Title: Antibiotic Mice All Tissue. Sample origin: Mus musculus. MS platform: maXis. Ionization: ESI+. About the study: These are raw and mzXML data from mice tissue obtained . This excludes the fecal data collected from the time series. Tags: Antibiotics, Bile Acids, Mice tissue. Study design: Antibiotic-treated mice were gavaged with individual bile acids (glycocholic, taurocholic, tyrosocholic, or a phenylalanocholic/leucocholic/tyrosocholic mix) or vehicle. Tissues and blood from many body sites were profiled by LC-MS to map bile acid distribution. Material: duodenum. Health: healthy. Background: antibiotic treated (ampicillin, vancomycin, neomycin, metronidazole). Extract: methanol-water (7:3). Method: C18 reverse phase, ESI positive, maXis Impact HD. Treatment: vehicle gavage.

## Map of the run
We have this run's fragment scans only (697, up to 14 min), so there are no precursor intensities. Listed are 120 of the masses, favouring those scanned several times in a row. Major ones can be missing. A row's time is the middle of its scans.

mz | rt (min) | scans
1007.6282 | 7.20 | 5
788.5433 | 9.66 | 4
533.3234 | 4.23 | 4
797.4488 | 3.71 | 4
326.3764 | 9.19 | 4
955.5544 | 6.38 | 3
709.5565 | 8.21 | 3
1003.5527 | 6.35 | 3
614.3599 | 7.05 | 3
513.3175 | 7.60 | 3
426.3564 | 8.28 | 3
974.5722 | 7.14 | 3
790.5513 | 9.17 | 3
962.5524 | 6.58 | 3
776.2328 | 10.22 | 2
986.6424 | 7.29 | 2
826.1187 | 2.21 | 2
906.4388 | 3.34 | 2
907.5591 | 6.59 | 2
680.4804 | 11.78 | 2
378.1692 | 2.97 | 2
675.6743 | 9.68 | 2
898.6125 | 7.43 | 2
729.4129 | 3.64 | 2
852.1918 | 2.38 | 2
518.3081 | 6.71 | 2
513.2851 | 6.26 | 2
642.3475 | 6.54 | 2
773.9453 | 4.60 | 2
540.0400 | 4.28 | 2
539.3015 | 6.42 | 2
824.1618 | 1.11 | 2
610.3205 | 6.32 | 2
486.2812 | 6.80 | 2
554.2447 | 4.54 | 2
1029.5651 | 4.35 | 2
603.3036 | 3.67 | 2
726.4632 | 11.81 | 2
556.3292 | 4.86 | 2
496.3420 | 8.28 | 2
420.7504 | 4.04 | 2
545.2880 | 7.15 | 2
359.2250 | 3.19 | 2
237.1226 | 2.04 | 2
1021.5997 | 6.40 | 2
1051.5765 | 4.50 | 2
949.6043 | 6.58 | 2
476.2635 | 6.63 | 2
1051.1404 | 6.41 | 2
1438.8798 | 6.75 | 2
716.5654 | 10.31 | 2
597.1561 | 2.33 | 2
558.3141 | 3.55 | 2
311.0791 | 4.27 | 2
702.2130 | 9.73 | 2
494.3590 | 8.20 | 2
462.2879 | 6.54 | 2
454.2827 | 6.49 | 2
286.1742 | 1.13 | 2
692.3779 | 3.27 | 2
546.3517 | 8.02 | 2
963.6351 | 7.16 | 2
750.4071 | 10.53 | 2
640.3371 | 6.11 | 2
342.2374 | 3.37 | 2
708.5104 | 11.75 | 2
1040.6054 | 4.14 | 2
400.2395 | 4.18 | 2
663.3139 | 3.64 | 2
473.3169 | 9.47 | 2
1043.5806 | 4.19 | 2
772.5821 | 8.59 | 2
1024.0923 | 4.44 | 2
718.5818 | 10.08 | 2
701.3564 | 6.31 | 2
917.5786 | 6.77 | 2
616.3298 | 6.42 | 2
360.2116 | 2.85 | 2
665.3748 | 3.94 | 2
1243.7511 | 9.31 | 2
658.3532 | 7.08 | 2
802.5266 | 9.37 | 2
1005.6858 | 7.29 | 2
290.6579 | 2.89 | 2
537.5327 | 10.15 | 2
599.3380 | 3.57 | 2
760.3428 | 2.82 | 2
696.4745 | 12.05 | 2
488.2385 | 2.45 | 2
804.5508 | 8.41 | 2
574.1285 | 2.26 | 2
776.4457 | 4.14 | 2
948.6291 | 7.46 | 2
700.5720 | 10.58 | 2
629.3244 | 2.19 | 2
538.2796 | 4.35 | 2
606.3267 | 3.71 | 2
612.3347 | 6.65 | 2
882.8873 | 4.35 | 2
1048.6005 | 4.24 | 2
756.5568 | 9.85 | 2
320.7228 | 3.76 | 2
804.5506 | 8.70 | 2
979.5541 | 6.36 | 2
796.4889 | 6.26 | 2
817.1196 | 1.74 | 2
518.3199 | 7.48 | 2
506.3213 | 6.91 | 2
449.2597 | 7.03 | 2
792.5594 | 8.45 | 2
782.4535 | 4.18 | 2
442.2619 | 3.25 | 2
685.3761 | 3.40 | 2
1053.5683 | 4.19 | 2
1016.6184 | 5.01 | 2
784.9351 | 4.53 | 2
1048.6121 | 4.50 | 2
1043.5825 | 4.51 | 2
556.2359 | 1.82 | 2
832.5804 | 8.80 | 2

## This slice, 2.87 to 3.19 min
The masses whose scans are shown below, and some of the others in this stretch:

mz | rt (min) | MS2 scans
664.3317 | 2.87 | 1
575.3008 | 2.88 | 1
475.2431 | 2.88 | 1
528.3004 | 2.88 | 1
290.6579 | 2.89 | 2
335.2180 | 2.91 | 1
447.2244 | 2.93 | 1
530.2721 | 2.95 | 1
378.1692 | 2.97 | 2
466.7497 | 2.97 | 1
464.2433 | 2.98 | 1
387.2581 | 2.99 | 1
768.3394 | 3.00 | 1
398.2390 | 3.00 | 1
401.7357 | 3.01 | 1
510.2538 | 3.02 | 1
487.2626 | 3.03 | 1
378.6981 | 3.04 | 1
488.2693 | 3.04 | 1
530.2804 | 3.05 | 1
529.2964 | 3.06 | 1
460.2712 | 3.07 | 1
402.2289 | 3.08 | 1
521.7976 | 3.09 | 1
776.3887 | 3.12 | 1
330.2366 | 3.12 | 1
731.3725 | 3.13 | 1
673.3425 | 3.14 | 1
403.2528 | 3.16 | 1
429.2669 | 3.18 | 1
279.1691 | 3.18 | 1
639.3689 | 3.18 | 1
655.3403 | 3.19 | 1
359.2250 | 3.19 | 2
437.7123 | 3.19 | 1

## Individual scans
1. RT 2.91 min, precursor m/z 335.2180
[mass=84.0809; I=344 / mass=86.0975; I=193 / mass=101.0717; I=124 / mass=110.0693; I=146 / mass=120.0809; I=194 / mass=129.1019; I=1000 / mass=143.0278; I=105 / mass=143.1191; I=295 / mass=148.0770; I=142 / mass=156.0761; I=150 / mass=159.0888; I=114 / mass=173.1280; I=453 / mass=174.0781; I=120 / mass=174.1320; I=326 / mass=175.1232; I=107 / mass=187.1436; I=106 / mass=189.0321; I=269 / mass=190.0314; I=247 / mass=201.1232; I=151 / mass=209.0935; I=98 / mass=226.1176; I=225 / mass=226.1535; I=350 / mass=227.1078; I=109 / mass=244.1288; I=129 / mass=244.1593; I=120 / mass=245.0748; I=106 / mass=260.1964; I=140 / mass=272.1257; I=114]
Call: By mass alone: 120.0809 C8H10N+, 101.0717 C4H9N2O+, 84.0809 C5H10N+.

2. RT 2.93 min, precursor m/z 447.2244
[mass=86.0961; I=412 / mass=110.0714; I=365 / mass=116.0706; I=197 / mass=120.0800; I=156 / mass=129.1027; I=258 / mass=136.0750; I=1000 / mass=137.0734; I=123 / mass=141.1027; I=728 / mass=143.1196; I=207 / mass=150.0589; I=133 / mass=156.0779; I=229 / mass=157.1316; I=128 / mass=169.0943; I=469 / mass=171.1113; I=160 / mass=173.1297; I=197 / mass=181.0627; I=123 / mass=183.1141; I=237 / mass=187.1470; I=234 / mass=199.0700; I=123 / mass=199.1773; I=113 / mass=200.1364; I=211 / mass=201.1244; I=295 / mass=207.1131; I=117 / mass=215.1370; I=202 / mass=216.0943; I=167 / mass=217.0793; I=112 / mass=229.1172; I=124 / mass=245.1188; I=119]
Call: Tentative formulas, best first: C19H33N6NaO3P+ 0.16. By mass alone: 141.1027 C7H13N2O+, 129.1027 C6H13N2O+, 120.0800 C8H10N+, 116.0706 C5H10NO2+, 86.0961 C5H12N+.

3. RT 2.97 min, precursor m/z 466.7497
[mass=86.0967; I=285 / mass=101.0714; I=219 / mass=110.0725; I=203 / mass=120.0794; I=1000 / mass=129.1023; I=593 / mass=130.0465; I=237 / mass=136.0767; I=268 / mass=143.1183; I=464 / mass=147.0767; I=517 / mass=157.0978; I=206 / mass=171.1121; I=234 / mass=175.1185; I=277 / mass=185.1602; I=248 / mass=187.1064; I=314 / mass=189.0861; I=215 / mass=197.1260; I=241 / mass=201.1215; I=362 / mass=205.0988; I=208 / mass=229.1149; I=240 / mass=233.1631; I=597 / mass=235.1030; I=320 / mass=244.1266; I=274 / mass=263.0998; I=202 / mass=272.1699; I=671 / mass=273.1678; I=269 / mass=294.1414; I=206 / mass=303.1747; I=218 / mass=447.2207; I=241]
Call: By mass alone: 143.1183 C7H15N2O+, 129.1023 C6H13N2O+, 101.0714 C4H9N2O+, 86.0967 C5H12N+.

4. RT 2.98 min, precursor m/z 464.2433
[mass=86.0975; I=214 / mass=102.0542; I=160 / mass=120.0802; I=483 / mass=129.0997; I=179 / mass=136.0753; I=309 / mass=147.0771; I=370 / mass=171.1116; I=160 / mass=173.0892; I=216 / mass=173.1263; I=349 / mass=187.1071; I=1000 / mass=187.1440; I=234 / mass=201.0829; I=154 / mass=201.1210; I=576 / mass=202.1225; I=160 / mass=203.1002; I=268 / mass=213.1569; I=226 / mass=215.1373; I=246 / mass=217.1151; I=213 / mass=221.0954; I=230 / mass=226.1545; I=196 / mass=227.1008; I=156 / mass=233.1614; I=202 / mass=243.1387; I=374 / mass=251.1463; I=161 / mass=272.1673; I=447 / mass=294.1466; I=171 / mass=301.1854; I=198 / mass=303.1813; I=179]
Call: By mass alone: 120.0802 C8H10N+, 102.0542 C4H8NO2+.

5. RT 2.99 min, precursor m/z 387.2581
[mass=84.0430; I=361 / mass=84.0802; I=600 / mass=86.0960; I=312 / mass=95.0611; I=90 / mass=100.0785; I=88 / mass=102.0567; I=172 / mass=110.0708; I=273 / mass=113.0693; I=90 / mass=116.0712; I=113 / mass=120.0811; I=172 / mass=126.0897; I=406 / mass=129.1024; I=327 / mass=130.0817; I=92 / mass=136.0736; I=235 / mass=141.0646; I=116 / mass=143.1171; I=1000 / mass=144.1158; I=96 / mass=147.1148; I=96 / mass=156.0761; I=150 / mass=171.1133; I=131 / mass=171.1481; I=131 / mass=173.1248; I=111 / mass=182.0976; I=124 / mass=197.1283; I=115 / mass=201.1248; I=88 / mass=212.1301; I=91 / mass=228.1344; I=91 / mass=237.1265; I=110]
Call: By mass alone: 129.1024 C6H13N2O+, 120.0811 C8H10N+, 116.0712 C5H10NO2+, 95.0611 C5H7N2+, 86.0960 C5H12N+, 84.0802 C5H10N+.

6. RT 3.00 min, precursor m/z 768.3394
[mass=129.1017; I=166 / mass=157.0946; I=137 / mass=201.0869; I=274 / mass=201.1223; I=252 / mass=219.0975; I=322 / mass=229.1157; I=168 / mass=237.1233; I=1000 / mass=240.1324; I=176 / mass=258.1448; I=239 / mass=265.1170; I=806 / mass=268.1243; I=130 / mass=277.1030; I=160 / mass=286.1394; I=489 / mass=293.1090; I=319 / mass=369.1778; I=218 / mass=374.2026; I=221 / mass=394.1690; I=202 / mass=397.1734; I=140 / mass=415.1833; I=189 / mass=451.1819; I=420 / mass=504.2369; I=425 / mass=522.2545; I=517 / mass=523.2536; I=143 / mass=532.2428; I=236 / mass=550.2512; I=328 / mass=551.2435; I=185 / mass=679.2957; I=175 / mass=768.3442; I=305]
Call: Likely formula C33H49N7O14 ([M+H]+, ion C33H50N7O14+). Confidence 0.78.
Ranked candidates for C33H49N7O14 [M+H]+: CC(NC(=O)C(CCC(=O)O)NC(=O)C(NC(=O)CNC(=O)C(CCC(=O)O)NC(=O)C(Cc1ccc(O)cc1)NC(=O)C(N)C(C)O)C(C)C)C(=O)O (in silico), p=0.19; something else, p=0.81
Peak formulas, by exact mass: m/z 129.1017 C6H13N2O+; m/z 201.1223 C9H17N2O3+; m/z 237.1233 C12H17N2O3+; m/z 240.1324 C11H18N3O3+; m/z 268.1243 C7H18N5O6+; m/z 293.1090 C9H17N4O7+; m/z 679.2957 C30H43N6O12+ (C3H7NO2 lost); m/z 768.3442 precursor

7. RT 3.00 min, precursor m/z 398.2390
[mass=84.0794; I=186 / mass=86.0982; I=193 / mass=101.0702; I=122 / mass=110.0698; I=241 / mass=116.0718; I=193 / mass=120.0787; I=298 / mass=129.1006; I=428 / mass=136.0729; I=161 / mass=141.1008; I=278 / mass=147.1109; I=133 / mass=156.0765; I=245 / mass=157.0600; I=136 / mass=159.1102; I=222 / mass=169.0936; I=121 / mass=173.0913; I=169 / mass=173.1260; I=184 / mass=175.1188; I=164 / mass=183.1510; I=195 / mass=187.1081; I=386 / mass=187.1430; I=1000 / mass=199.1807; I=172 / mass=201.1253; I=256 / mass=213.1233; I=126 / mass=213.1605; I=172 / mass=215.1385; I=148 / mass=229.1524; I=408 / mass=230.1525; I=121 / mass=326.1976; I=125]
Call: By mass alone: 101.0702 C4H9N2O+, 84.0794 C5H10N+.

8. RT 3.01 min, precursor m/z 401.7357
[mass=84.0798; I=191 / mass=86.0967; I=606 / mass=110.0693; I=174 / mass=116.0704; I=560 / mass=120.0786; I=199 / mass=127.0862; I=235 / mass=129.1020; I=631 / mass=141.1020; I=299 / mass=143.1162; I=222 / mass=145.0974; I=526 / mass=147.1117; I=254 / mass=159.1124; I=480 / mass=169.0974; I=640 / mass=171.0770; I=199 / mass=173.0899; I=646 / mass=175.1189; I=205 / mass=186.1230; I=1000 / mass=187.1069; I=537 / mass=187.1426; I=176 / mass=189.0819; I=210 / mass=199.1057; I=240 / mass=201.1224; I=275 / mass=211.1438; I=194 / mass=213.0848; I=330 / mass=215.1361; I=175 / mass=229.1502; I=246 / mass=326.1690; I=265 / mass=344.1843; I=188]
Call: By mass alone: 147.1117 C6H15N2O2+, 116.0704 C5H10NO2+, 86.0967 C5H12N+, 84.0798 C5H10N+.

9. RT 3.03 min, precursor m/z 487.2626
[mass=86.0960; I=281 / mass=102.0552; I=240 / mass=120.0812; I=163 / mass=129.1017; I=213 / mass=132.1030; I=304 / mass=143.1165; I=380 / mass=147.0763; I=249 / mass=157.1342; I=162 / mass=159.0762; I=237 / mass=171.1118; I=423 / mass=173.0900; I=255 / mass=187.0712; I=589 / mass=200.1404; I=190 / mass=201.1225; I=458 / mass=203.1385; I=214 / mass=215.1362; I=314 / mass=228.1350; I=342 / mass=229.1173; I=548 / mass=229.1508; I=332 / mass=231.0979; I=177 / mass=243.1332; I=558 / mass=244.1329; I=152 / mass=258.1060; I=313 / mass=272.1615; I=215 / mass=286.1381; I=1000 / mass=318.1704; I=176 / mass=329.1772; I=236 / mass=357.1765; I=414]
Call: By mass alone: 120.0812 C8H10N+, 102.0552 C4H8NO2+, 86.0960 C5H12N+.

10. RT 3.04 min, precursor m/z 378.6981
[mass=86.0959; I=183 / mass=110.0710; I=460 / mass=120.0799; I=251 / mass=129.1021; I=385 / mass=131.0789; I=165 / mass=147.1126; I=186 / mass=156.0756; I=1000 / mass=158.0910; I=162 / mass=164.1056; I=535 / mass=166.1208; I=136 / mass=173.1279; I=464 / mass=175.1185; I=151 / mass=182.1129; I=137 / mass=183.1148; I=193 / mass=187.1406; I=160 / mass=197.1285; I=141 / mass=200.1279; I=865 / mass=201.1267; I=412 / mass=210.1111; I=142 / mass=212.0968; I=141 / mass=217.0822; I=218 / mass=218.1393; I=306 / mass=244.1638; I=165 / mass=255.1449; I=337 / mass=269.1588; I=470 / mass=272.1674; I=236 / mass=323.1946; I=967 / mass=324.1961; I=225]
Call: By mass alone: 120.0799 C8H10N+, 86.0959 C5H12N+.

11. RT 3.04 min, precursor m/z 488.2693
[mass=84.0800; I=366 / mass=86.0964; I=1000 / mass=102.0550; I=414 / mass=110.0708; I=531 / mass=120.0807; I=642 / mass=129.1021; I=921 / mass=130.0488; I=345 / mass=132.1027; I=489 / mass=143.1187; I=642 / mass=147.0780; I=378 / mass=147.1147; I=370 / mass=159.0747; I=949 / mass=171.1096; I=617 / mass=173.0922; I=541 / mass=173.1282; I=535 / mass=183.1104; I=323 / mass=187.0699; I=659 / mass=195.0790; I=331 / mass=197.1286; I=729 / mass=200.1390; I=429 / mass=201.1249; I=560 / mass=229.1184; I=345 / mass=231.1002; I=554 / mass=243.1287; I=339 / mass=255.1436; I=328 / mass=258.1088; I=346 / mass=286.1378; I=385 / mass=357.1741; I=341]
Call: By mass alone: 120.0807 C8H10N+, 102.0550 C4H8NO2+, 86.0964 C5H12N+, 84.0800 C5H10N+.

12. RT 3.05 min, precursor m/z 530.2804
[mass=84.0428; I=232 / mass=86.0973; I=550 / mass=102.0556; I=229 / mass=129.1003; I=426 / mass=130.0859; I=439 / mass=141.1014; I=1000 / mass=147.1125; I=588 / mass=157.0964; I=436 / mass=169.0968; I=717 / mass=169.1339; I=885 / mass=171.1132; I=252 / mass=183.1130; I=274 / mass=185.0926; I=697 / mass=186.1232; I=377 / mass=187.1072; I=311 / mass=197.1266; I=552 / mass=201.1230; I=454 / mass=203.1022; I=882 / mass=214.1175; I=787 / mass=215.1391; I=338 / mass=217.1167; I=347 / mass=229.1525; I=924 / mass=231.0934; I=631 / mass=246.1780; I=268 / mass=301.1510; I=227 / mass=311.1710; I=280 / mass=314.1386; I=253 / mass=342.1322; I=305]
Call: Likely formula C23H39N5O9 ([M+H]+, ion C23H40N5O9+). Confidence 0.88. Likely class: Polypeptides. This scan alone may not settle the call.
Peak formulas, by exact mass: m/z 86.0973 C5H12N+; m/z 102.0556 C4H8NO2+; m/z 130.0859 C6H12NO2+; m/z 141.1014 C7H13N2O+; m/z 147.1125 C6H15N2O2+; m/z 157.0964 C7H13N2O2+; m/z 169.0968 C8H13N2O2+; m/z 169.1339 C9H17N2O+; m/z 171.1132 C8H15N2O2+; m/z 183.1130 C9H15N2O2+; m/z 185.0926 C8H13N2O3+; m/z 186.1232 C8H16N3O2+; m/z 187.1072 C8H15N2O3+; m/z 197.1266 C10H17N2O2+; m/z 201.1230 C9H17N2O3+; m/z 203.1022 C8H15N2O4+; m/z 214.1175 C9H16N3O3+; m/z 215.1391 C10H19N2O3+; m/z 217.1167 C9H17N2O4+; m/z 231.0934 C4H15N4O7+; m/z 342.1322 C16H22O8+•

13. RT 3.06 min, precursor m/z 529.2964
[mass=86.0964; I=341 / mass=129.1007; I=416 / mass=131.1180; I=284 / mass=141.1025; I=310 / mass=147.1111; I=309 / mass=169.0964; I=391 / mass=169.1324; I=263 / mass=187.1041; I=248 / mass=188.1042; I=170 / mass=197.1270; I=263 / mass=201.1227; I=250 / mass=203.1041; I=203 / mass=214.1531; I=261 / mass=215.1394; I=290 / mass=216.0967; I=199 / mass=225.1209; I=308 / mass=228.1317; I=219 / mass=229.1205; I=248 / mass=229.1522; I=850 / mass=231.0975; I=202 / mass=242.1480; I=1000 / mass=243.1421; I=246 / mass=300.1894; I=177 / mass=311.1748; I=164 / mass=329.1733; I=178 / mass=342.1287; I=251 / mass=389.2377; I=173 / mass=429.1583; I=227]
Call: By mass alone: 147.1111 C6H15N2O2+, 141.1025 C7H13N2O+, 131.1180 C6H15N2O+, 86.0964 C5H12N+.

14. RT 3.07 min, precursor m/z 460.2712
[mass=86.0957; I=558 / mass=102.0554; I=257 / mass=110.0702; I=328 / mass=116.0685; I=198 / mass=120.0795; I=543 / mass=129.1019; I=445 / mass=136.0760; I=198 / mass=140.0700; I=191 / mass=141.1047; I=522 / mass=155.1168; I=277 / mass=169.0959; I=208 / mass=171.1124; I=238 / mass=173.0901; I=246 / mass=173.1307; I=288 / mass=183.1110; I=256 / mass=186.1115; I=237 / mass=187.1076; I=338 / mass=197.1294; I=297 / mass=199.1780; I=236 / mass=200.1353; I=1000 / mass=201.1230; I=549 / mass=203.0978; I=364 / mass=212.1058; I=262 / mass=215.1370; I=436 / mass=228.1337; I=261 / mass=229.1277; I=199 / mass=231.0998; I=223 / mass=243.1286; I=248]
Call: By mass alone: 136.0760 C8H10NO+, 102.0554 C4H8NO2+, 86.0957 C5H12N+.

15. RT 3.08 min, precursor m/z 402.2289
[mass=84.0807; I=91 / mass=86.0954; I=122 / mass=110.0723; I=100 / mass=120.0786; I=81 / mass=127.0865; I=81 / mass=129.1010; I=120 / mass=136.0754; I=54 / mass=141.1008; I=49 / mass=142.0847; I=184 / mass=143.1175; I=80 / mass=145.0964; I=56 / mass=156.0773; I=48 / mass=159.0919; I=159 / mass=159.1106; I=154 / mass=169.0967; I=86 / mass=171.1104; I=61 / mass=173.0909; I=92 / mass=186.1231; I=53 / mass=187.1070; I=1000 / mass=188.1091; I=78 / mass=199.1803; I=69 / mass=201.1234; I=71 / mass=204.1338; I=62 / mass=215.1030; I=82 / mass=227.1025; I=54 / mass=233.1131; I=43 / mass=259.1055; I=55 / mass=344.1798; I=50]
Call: By mass alone: 86.0954 C5H12N+, 84.0807 C5H10N+.

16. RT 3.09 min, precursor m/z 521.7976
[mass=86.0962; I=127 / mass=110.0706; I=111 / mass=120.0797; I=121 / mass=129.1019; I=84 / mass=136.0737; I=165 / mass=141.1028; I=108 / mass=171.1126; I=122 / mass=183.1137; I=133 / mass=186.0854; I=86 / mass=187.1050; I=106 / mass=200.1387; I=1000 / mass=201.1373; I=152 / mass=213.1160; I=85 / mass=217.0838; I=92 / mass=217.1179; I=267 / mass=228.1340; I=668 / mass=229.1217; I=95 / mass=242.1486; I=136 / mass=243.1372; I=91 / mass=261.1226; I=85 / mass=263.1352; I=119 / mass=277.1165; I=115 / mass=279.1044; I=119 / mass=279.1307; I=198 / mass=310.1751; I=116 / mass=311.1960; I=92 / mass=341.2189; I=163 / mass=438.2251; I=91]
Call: By mass alone: 141.1028 C7H13N2O+, 86.0962 C5H12N+.

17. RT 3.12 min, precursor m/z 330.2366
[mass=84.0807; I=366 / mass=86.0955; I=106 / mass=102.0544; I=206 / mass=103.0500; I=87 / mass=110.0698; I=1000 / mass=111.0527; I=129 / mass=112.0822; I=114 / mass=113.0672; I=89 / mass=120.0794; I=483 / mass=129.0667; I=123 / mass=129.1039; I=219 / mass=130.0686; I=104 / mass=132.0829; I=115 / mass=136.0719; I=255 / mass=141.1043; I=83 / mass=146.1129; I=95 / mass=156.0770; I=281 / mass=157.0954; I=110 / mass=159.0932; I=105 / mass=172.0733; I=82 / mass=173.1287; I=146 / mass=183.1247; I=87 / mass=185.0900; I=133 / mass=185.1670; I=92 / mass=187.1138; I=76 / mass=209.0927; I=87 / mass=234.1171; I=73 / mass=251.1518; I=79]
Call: Tentative composition C16H32N3O4+. This spectrum alone may not be enough to confirm it. Confidence 0.57.
Peak formulas, by exact mass: m/z 84.0807 C5H10N+; m/z 86.0955 C5H12N+; m/z 102.0544 C4H8NO2+; m/z 103.0500 C3H7N2O2+; m/z 110.0698 C5H8N3+; m/z 120.0794 C8H10N+; m/z 136.0719 C3H10N3O3+ (C13H22O lost); m/z 156.0770 C6H10N3O2+ (C10H22O2 lost); m/z 157.0954 C7H13N2O2+ (C9H19NO2 lost); m/z 173.1287 C8H17N2O2+ (C8H15NO2 lost); m/z 185.0900 C8H13N2O3+ (C8H19NO lost)

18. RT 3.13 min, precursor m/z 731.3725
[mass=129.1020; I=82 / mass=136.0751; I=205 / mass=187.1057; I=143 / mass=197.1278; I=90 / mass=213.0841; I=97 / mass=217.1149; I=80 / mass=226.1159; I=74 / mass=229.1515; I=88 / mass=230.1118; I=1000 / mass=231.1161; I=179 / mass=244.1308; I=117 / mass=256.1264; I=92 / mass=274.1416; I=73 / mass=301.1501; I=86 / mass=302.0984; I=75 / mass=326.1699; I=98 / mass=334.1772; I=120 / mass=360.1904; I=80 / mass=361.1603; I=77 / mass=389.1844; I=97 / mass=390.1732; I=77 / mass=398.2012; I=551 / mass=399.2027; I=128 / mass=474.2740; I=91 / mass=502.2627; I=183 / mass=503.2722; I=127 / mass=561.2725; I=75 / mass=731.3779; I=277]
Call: Tentative composition C34H51N8O10+. Confidence 0.65.
Peak formulas, by exact mass: m/z 129.1020 C6H13N2O+; m/z 136.0751 C8H10NO+; m/z 197.1278 C10H17N2O2+; m/z 230.1118 C9H16N3O4+; m/z 731.3779 precursor

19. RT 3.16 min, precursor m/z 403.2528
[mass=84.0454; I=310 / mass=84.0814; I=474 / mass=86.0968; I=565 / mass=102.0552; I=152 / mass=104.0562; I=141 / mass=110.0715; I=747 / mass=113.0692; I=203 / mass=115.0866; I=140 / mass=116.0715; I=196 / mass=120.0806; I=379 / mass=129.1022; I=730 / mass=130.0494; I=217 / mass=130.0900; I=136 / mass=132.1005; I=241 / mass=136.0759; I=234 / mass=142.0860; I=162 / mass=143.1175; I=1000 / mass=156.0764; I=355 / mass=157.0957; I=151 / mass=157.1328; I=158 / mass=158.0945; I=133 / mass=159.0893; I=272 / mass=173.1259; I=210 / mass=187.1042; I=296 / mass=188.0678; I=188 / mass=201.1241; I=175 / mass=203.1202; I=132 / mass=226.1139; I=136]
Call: Likely formula C18H34N4O6 ([M+H]+, ion C18H35N4O6+). This scan alone may not settle the call. Confidence 0.80.
Peak formulas, by exact mass: m/z 84.0814 C5H10N+; m/z 86.0968 C5H12N+; m/z 102.0552 C4H8NO2+; m/z 110.0715 C5H8N3+; m/z 115.0866 C5H11N2O+; m/z 120.0806 C8H10N+; m/z 129.1022 C6H13N2O+; m/z 130.0494 C5H8NO3+; m/z 132.1005 C6H14NO2+; m/z 136.0759 C8H10NO+; m/z 142.0860 C7H12NO2+; m/z 143.1175 C7H15N2O+; m/z 156.0764 C6H10N3O2+; m/z 157.0957 C7H13N2O2+; m/z 157.1328 C8H17N2O+; m/z 201.1241 C9H17N2O3+

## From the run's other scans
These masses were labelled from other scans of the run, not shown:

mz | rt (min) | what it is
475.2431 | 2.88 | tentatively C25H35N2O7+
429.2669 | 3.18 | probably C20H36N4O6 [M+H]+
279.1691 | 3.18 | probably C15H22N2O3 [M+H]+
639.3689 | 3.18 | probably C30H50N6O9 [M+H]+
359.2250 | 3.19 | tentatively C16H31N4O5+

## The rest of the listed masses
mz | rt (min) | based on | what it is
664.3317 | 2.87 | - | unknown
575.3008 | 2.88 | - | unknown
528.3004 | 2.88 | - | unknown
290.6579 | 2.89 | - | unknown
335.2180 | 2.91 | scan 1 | unknown
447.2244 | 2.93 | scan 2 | unknown
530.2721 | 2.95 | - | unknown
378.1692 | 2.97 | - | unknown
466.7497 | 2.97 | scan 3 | unknown
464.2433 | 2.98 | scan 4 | unknown
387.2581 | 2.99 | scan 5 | unknown
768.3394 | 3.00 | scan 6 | probably C33H49N7O14 [M+H]+
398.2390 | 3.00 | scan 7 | unknown
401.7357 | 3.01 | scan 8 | unknown
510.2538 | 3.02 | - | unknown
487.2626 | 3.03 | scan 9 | unknown
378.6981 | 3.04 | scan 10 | unknown
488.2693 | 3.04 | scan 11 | unknown
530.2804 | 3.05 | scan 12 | probably C23H39N5O9 [M+H]+
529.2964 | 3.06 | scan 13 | unknown
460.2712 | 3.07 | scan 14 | unknown
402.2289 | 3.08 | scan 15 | unknown
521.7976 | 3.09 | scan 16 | unknown
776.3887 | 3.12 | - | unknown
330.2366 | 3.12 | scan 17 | tentatively C16H32N3O4+
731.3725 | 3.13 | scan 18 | tentatively C34H51N8O10+
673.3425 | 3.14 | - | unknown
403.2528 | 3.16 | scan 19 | probably C18H34N4O6 [M+H]+
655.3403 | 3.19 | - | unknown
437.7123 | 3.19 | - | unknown